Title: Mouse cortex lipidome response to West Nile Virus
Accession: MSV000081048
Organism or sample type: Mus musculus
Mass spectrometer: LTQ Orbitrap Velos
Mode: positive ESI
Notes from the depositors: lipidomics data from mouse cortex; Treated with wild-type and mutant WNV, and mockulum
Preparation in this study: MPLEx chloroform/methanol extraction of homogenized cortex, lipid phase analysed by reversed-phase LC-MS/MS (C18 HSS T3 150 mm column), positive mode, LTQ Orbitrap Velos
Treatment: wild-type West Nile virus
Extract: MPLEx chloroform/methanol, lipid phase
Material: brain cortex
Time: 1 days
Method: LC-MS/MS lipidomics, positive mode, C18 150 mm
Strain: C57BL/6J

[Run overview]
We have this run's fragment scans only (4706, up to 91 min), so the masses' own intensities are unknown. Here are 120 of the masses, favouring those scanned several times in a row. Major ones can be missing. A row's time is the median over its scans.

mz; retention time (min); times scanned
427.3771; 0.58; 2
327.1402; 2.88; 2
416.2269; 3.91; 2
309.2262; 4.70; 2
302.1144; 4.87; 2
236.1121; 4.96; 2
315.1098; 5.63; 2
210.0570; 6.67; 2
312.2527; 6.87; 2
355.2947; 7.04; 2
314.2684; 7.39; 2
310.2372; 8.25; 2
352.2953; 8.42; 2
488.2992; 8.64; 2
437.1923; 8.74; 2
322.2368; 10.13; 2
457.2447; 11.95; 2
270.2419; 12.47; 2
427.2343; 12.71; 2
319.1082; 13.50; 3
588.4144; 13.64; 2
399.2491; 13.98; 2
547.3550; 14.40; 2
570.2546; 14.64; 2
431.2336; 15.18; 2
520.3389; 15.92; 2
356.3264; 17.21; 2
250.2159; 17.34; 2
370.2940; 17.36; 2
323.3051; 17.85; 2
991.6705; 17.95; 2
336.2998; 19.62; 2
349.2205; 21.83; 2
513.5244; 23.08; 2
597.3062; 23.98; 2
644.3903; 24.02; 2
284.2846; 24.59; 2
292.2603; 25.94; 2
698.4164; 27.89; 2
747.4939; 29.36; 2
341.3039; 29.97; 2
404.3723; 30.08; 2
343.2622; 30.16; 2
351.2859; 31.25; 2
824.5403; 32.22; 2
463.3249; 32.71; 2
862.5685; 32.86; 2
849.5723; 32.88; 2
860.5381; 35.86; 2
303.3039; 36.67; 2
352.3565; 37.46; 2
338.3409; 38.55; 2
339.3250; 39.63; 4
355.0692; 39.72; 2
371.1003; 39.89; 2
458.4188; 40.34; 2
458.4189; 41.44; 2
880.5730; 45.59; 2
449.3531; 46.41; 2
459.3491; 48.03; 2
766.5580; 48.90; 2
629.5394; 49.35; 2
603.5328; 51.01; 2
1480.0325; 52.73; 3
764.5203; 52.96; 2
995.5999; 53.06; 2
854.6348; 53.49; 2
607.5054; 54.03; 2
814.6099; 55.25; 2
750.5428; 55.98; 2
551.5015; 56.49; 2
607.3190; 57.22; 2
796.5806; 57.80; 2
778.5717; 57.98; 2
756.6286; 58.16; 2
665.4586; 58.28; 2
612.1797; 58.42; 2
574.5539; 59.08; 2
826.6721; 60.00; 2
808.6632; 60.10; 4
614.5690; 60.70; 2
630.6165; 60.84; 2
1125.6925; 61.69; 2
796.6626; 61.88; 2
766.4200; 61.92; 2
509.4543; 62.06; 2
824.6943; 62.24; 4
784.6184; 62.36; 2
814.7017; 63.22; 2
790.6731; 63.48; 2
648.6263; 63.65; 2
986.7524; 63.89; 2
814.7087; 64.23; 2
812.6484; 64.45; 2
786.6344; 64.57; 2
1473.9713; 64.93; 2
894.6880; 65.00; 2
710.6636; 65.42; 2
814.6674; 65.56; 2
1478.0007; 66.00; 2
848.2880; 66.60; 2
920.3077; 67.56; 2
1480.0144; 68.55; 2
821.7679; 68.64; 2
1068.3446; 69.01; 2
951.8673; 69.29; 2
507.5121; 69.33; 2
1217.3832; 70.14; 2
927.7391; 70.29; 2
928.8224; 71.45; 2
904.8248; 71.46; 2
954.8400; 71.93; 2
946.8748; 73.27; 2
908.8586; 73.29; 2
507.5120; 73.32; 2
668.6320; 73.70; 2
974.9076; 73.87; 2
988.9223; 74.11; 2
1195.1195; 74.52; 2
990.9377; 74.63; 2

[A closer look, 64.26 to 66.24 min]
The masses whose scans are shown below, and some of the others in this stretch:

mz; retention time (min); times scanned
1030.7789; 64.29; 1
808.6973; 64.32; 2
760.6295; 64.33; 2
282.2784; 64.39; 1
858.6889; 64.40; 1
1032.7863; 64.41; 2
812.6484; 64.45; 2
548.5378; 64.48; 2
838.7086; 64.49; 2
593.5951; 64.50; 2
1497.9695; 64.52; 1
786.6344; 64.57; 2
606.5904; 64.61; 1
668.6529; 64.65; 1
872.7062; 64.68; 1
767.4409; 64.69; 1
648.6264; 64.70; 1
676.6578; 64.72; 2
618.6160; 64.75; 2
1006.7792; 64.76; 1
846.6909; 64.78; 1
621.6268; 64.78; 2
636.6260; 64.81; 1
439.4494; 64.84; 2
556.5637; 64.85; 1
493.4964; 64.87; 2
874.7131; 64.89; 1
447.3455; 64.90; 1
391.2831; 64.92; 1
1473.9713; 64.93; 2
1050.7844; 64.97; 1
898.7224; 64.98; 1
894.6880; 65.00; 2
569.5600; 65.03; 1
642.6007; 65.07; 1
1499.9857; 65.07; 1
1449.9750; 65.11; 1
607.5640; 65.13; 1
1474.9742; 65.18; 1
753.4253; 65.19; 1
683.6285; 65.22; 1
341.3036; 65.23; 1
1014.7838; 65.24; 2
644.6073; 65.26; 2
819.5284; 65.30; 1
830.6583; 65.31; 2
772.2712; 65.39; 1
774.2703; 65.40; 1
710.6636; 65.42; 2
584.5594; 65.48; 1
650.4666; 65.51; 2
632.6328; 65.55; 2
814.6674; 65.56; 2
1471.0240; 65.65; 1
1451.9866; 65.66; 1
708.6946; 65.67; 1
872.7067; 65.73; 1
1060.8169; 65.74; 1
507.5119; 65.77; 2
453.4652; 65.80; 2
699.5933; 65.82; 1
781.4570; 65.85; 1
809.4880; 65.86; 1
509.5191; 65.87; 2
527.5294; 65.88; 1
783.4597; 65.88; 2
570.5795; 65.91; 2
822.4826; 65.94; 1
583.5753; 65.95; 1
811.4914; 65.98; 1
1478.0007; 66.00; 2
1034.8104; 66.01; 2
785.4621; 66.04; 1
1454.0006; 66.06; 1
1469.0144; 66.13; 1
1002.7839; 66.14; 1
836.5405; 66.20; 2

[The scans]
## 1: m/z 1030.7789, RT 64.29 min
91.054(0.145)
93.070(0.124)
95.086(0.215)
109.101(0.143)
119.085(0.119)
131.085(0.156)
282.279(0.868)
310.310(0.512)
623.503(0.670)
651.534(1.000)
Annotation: Best ion formula, uncertain: C61H109NO9P+. A better scan would help confirm this. (p = 0.70).
Assigned peaks:
  91.054 C7H7+
  93.070 C7H9+
  95.086 C7H11+
  109.101 C8H13+
  119.085 C9H11+
  131.085 C10H11+
  282.279 C18H36NO+
  310.310 C20H40NO+
Possible structures for C61H108NO9P [M+H]+ (probability):
  CCC=CCC=CCC=CCCCCCCCCCC(=O)OCC(COP(=O)(O)OCCNC(=O)CCCCCCCCCCCCCCC)OC(=O)CCCCCCCCCC=CCC=CCC=CCC: 0.06
  CCC=CCC=CCC=CCC=CCC=CCC=CCCCCCCCCCCCCCCCCC(=O)OCC(COP(=O)(O)OCCNC(=O)CCCCCCCCCCCCCCC)OC(=O)CCC: 0.03
  CCC=CCC=CCC=CCCCCCCCCCC(=O)OC(COC(=O)CCCCCCC=CCC=CCC=CCCCCC)COP(=O)(O)OCCNC(=O)CCCCCCCCCCCCCCC: 0.03
  other: 0.88

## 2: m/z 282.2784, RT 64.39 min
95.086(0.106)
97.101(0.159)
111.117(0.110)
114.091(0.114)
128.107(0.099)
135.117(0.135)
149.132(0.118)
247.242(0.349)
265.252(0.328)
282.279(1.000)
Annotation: Composition C18H36NO+; not identified further. (p = 1.00).
Assigned peaks:
  95.086 C7H11+
  97.101 C7H13+
  111.117 C8H15+
  114.091 C6H12NO+
  128.107 C7H14NO+
  135.117 C10H15+
  149.132 C11H17+
  247.242 C18H31+ (loss of H2O + NH3)
  265.252 C18H33O+ (loss of NH3)
  282.279 precursor

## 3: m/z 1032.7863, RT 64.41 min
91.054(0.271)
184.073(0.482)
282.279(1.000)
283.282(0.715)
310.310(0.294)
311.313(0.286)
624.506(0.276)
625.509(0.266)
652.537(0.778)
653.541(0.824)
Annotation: Best ion formula, uncertain: C61H109NO9P+. What was isolated is the M+2 isotope of that ion. (p = 0.65)

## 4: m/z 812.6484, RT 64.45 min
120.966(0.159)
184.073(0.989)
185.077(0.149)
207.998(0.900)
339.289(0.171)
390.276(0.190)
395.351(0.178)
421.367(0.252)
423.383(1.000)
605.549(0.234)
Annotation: A weak lead: PE O-42:3, C47H90NO7P, [M+H]+. (p = 0.51).
Assigned peaks:
  184.073 C5H15NO4P+
  339.289 C21H39O3+
  390.276 C20H41NO4P+
  395.351 C25H47O3+
  421.367 C27H49O3+
  423.383 C27H51O3+
  605.549 C39H73O4+

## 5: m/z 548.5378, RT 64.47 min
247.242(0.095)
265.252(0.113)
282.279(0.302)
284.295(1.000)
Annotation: Composition C36H70NO2+; not identified further. (p = 1.00).
Assigned peaks:
  247.242 C18H31+
  265.252 C18H33O+
  282.279 C18H36NO+
  284.295 C18H38NO+

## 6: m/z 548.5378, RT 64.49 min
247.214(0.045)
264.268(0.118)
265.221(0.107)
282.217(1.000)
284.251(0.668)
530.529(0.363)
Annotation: Composition C36H70NO2+; not identified further. A better scan would help confirm this.

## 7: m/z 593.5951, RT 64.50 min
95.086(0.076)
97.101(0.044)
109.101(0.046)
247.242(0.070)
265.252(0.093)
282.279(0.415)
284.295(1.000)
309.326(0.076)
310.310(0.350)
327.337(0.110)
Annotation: Likely formula C38H76N2O2 ([M+H]+, ion C38H77N2O2+). (p = 0.99). Likely class: Fatty Acyls.
Assigned peaks:
  95.086 C7H11+
  97.101 C7H13+
  109.101 C8H13+
  247.242 C18H31+
  265.252 C18H33O+
  282.279 C18H36NO+
  284.295 C18H38NO+
  309.326 C20H41N2+
  310.310 C20H40NO+
  327.337 C20H43N2O+
Possible structures for C38H76N2O2 [M+H]+ (probability):
  N-[1-(octadecanoylamino)ethyl]octadecanamide, CCCCCCCCCCCCCCCCCC(=O)NC(C)NC(=O)CCCCCCCCCCCCCCCCC: 0.38
  other: 0.62

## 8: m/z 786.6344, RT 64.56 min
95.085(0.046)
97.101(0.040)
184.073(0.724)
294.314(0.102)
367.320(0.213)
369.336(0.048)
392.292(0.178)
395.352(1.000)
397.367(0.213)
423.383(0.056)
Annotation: Composition C45H89NO7P+; not identified further. (p = 1.00).
Assigned peaks:
  95.085 C7H11+
  97.101 C7H13+
  184.073 C5H15NO4P+
  294.314 C20H40N+
  367.320 C23H43O3+
  369.336 C23H45O3+
  392.292 C20H43NO4P+
  395.352 C25H47O3+
  397.367 C25H49O3+
  423.383 C27H51O3+

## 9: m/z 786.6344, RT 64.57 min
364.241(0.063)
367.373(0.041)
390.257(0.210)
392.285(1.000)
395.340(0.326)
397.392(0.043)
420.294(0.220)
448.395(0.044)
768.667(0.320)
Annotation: Probably PE O-40:2, C45H88NO7P, as [M+H]+. (p = 0.72)

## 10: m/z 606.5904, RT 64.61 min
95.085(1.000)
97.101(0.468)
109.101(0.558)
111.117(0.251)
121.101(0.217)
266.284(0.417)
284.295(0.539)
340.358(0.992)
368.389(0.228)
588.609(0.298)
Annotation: Small ions: 121.101 C9H13+, 111.117 C8H15+, 109.101 C8H13+, 97.101 C7H13+, 95.085 C7H11+. Tentative formulas, best first: C38H76N3O2+ 0.14.

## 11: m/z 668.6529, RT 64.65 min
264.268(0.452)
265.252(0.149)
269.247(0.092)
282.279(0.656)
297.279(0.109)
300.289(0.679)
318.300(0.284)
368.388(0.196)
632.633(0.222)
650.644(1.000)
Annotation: Probably Cer 42:0;O3, C42H85NO4, as [M+H]+. (p = 0.73).
Assigned peaks:
  264.268 C18H34N+
  265.252 C18H33O+
  269.247 C17H33O2+
  282.279 C18H36NO+
  297.279 C19H37O2+
  300.289 C18H38NO2+
  318.300 C18H40NO3+
  368.388 C24H50NO+
  632.633 C42H82NO2+ (loss of 2 H2O)
  650.644 C42H84NO3+ (loss of H2O)

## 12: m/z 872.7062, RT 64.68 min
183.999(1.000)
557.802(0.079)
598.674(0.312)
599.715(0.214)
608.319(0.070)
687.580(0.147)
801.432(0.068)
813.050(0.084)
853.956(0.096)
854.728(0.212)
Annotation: Best ion formula, uncertain: C50H99NO8P+. A better scan would help confirm this.

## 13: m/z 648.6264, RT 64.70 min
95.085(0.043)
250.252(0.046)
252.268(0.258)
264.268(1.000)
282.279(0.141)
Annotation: ceramide; Cer 18:1;O2/24:1; C42H81NO3; [M+H]+. Double-bond positions are not determined.
Assigned peaks:
  95.085 C7H11+
  250.252 C17H32N+
  252.268 C17H34N+
  264.268 C18H34N+
  282.279 C18H36NO+

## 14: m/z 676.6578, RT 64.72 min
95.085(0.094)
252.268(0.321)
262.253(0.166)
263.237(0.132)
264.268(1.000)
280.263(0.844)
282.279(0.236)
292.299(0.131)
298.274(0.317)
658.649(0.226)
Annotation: ceramide; Cer 18:1;O2/26:1; C44H85NO3; [M+H]+. Double-bond positions are not determined.
Assigned peaks:
  95.085 C7H11+
  252.268 C17H34N+
  262.253 C18H32N+
  263.237 C18H31O+
  264.268 C18H34N+
  280.263 C18H34NO+
  282.279 C18H36NO+
  292.299 C20H38N+
  298.274 C18H36NO2+
  658.649 C44H84NO2+ (loss of H2O)

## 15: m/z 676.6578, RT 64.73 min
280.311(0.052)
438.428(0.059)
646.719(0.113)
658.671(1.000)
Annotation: Composition C44H86NO3+; not identified further. A better scan would help confirm this. Some main peaks are unassigned, so the spectrum may be mixed.

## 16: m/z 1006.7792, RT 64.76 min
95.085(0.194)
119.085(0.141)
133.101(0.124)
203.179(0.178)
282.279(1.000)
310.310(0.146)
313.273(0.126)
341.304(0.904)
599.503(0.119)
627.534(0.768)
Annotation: Best ion formula, uncertain: C59H109NO9P+. (p = 0.68).
Assigned peaks:
  95.085 C7H11+
  119.085 C9H11+
  133.101 C10H13+
  203.179 C15H23+
  282.279 C18H36NO+
  310.310 C20H40NO+
  313.273 C19H37O3+
  341.304 C21H41O3+
  599.503 C39H67O4+
  627.534 C41H71O4+
Possible structures for C59H108NO9P [M+H]+ (probability):
  CCCCCC=CCC=CCC=CCC=CCCCC(=O)OC(COC(=O)CCCCCCCCCCCCCCCCC)COP(=O)(O)OCCNC(=O)CCCCCCCCCCCCCCC: 0.25
  CCCCCC=CCC=CCC=CCC=CCCCC(=O)OCC(COP(=O)(O)OCCNC(=O)CCCCCCCCCCCCCCC)OC(=O)CCCCCCCCCCCCCCCCC: 0.20
  other: 0.55

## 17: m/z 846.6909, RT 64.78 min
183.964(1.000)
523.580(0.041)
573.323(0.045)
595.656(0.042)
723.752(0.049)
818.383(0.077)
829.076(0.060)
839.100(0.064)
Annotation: Best ion formula, uncertain: C48H97NO8P+. (p = 0.53).
Assigned peaks:
  183.964 C2H3NO7P+
  523.580 C36H75O+

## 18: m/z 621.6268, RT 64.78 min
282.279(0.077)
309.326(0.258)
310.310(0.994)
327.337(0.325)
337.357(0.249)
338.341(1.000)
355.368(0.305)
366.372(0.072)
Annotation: Likely formula C40H80N2O2 ([M+H]+, ion C40H81N2O2+). (p = 0.99).
Assigned peaks:
  282.279 C18H36NO+
  309.326 C20H41N2+
  310.310 C20H40NO+
  327.337 C20H43N2O+
  337.357 C22H45N2+
  338.341 C22H44NO+
  355.368 C22H47N2O+
  366.372 C24H48NO+
Possible structures for C40H80N2O2 [M+H]+ (probability):
  CCCCCCCCCCCCCCCCCCCC(=O)NCCNC(=O)CCCCCCCCCCCCCCCCC (in silico): 0.21
  other: 0.79

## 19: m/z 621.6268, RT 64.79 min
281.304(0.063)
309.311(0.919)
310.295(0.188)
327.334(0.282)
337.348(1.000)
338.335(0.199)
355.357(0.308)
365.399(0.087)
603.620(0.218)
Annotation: Composition C40H81N2O2+; not identified further. A better scan would help confirm this.

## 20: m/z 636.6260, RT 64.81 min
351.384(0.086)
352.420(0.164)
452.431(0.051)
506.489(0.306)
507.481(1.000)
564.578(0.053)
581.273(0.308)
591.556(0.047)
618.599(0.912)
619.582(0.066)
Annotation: Best ion formula, uncertain: C41H82NO3+. A better scan would help confirm this.

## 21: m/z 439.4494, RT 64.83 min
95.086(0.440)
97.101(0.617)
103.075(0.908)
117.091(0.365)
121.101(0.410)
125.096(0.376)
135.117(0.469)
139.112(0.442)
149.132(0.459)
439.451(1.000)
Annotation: Composition C29H59O2+; not identified further. (p = 0.95). Likely class: Fatty Acyls.
Assigned peaks:
  95.086 C7H11+
  97.101 C7H13+
  103.075 C5H11O2+
  117.091 C6H13O2+
  121.101 C9H13+
  125.096 C8H13O+
  135.117 C10H15+
  139.112 C9H15O+
  149.132 C11H17+
  439.451 precursor

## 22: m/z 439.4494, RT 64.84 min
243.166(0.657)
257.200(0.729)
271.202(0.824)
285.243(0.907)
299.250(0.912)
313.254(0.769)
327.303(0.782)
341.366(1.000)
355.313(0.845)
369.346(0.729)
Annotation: Composition C29H59O2+; not identified further. A better scan would help confirm this. Some main peaks are unassigned, so the spectrum may be mixed.

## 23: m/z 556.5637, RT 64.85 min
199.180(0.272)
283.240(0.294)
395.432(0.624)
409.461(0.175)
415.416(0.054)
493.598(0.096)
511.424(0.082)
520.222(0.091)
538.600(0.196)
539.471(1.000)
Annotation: Best ion formula, uncertain: C35H74NO3+. A better scan would help confirm this.

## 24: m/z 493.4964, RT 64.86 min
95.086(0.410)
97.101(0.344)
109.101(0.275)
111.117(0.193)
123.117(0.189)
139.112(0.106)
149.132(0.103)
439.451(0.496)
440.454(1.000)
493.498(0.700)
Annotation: Best ion formula, uncertain: C33H65O2+. Another ion of the same compound would help confirm this. (p = 0.69).
Assigned peaks:
  95.086 C7H11+
  97.101 C7H13+
  109.101 C8H13+
  111.117 C8H15+
  123.117 C9H15+
  139.112 C9H15O+
  149.132 C11H17+
  439.451 C29H59O2+ (loss of C4H6)
  493.498 precursor

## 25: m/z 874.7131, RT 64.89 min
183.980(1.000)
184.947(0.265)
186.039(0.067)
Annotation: A weak lead: PC 42:1, C50H98NO8P, [M+H]+. What was isolated is the M+2 isotope of that ion. (p = 0.58)

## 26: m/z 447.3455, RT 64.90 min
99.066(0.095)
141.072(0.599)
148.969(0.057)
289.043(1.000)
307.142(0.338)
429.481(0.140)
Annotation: Best ion formula, uncertain: C28H47O4+. A better scan would help confirm this. Some main peaks are unassigned, so the spectrum may be mixed.

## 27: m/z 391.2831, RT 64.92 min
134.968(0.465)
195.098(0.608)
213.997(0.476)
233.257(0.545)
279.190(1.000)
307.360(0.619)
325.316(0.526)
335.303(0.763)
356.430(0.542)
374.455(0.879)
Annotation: Best ion formula, uncertain: C24H39O4+. A better scan would help confirm this. Some main peaks are unassigned, so the spectrum may be mixed.

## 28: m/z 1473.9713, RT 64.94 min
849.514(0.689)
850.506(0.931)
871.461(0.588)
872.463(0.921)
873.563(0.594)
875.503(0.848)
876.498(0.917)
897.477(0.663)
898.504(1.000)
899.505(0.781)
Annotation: Best ion formula, uncertain: C81H144NaO17P2+. A better scan would help confirm this. Some main peaks are unassigned, so the spectrum may be mixed.

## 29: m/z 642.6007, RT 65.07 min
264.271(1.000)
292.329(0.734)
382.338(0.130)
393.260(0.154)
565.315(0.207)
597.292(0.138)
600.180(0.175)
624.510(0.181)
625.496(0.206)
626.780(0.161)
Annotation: Best ion formula, uncertain: C39H80NO5+.

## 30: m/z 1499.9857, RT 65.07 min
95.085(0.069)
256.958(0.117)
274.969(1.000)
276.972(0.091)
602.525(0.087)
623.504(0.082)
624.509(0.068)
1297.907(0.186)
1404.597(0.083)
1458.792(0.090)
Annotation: Best ion formula, uncertain: C83H146NaO17P2+. (p = 0.53).
Assigned peaks:
  95.085 C7H11+
  256.958 C3H8NaO8P2+
  274.969 C3H10NaO9P2+

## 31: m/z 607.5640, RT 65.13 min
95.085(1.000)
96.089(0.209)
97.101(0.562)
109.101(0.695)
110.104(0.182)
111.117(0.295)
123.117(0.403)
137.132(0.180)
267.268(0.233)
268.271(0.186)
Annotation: Composition C39H75O4+; not identified further. (p = 1.00). Likely class: Glycerolipids.
Assigned peaks:
  95.085 C7H11+
  97.101 C7H13+
  109.101 C8H13+
  111.117 C8H15+
  123.117 C9H15+
  137.132 C10H17+
  267.268 C18H35O+

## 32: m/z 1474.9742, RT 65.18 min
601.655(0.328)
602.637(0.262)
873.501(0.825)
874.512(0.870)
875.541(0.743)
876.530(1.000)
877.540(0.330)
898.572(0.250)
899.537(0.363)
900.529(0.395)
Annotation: Best ion formula, uncertain: C81H144NaO17P2+. What was isolated is the M+1 isotope of that ion.

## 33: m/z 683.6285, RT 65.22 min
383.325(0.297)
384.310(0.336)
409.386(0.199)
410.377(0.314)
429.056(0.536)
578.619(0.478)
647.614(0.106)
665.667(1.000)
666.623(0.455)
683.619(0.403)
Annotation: Best ion formula, uncertain: C41H83N2O5+. Another ion of the same compound would help confirm this.

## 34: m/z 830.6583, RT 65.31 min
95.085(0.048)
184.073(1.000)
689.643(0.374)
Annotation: Composition C47H93NO8P+; not identified further. (p = 0.97).
Assigned peaks:
  95.085 C7H11+
  184.073 C5H15NO4P+
  689.643 C45H85O4+

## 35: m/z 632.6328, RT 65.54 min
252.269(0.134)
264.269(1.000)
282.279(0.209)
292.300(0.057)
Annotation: ceramide; Cer 18:1;O2/24:0; C42H83NO3; [M+H-H2O]+. Double-bond positions are not determined.
Assigned peaks:
  252.269 C17H34N+
  264.269 C18H34N+
  282.279 C18H36NO+
  292.300 C20H38N+

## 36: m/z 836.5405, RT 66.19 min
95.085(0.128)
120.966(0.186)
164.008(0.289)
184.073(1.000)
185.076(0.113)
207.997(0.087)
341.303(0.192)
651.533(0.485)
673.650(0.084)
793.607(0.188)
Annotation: [M+H]+ of PS 40:6, C46H78NO10P (rule-based lipid annotation). Only the total of carbons and double bonds is known.
Assigned peaks:
  95.085 C7H11+
  341.303 C21H41O3+

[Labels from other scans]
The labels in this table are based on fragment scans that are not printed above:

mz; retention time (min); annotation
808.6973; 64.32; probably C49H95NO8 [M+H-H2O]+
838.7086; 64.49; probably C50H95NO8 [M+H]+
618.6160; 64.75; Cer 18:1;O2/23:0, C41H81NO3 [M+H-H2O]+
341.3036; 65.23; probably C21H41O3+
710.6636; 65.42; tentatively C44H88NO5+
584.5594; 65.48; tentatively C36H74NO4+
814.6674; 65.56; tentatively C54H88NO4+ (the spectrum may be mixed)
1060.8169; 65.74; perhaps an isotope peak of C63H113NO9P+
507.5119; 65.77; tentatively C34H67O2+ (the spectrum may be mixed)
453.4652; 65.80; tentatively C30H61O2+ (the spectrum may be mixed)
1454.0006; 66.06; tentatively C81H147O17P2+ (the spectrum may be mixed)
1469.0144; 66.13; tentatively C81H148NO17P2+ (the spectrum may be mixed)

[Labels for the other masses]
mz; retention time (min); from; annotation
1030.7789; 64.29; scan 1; tentatively C61H109NO9P+
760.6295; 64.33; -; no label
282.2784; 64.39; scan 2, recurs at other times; C18H36NO+ (perhaps background, or a peak's tail)
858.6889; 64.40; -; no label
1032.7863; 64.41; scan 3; perhaps an isotope peak of C61H109NO9P+
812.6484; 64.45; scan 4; tentatively PE O-42:3, C47H90NO7P [M+H]+
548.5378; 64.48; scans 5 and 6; C36H70NO2+
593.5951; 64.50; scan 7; probably C38H76N2O2 [M+H]+
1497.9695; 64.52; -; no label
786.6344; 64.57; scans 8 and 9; likely PE O-40:2, C45H88NO7P [M+H]+
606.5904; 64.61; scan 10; no label
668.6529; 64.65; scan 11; likely Cer 42:0;O3, C42H85NO4 [M+H]+
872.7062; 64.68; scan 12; tentatively C50H99NO8P+
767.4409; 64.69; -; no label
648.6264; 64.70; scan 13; Cer 18:1;O2/24:1, C42H81NO3 [M+H]+
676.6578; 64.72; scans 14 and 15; Cer 18:1;O2/26:1, C44H85NO3 [M+H]+
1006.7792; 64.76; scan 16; tentatively C59H109NO9P+
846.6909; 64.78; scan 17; tentatively C48H97NO8P+
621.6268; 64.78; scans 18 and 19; probably C40H80N2O2 [M+H]+
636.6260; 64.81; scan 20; tentatively C41H82NO3+
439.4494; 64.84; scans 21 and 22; C29H59O2+
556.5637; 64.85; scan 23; tentatively C35H74NO3+
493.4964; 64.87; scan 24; tentatively C33H65O2+
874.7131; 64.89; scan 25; perhaps an isotope peak of C50H99NO8P+
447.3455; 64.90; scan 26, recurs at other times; tentatively C28H47O4+ (the spectrum may be mixed) (perhaps background, or a peak's tail)
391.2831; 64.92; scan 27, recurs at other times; tentatively C24H39O4+ (the spectrum may be mixed) (perhaps background, or a peak's tail)
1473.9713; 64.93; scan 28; tentatively C81H144NaO17P2+ (the spectrum may be mixed)
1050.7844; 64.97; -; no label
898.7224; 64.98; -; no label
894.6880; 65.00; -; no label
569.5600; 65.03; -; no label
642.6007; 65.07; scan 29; tentatively C39H80NO5+
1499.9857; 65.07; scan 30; tentatively C83H146NaO17P2+
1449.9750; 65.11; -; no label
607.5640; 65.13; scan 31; C39H75O4+
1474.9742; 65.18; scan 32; perhaps an isotope peak of C81H144NaO17P2+
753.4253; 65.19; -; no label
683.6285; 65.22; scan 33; tentatively C41H83N2O5+
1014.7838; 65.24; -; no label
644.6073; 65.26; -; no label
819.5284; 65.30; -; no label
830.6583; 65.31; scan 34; C47H93NO8P+
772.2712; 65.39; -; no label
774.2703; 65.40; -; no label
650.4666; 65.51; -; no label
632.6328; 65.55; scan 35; Cer 18:1;O2/24:0, C42H83NO3 [M+H-H2O]+
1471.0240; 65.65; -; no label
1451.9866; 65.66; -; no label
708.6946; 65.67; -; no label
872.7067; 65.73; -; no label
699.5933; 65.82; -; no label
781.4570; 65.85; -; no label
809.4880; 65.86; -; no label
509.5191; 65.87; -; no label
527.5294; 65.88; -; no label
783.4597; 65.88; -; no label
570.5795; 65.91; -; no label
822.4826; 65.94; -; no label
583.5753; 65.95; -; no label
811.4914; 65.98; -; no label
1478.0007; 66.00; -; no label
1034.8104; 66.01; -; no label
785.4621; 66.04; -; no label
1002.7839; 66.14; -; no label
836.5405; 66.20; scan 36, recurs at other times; PS 40:6, C46H78NO10P [M+H]+ (perhaps background, or a peak's tail)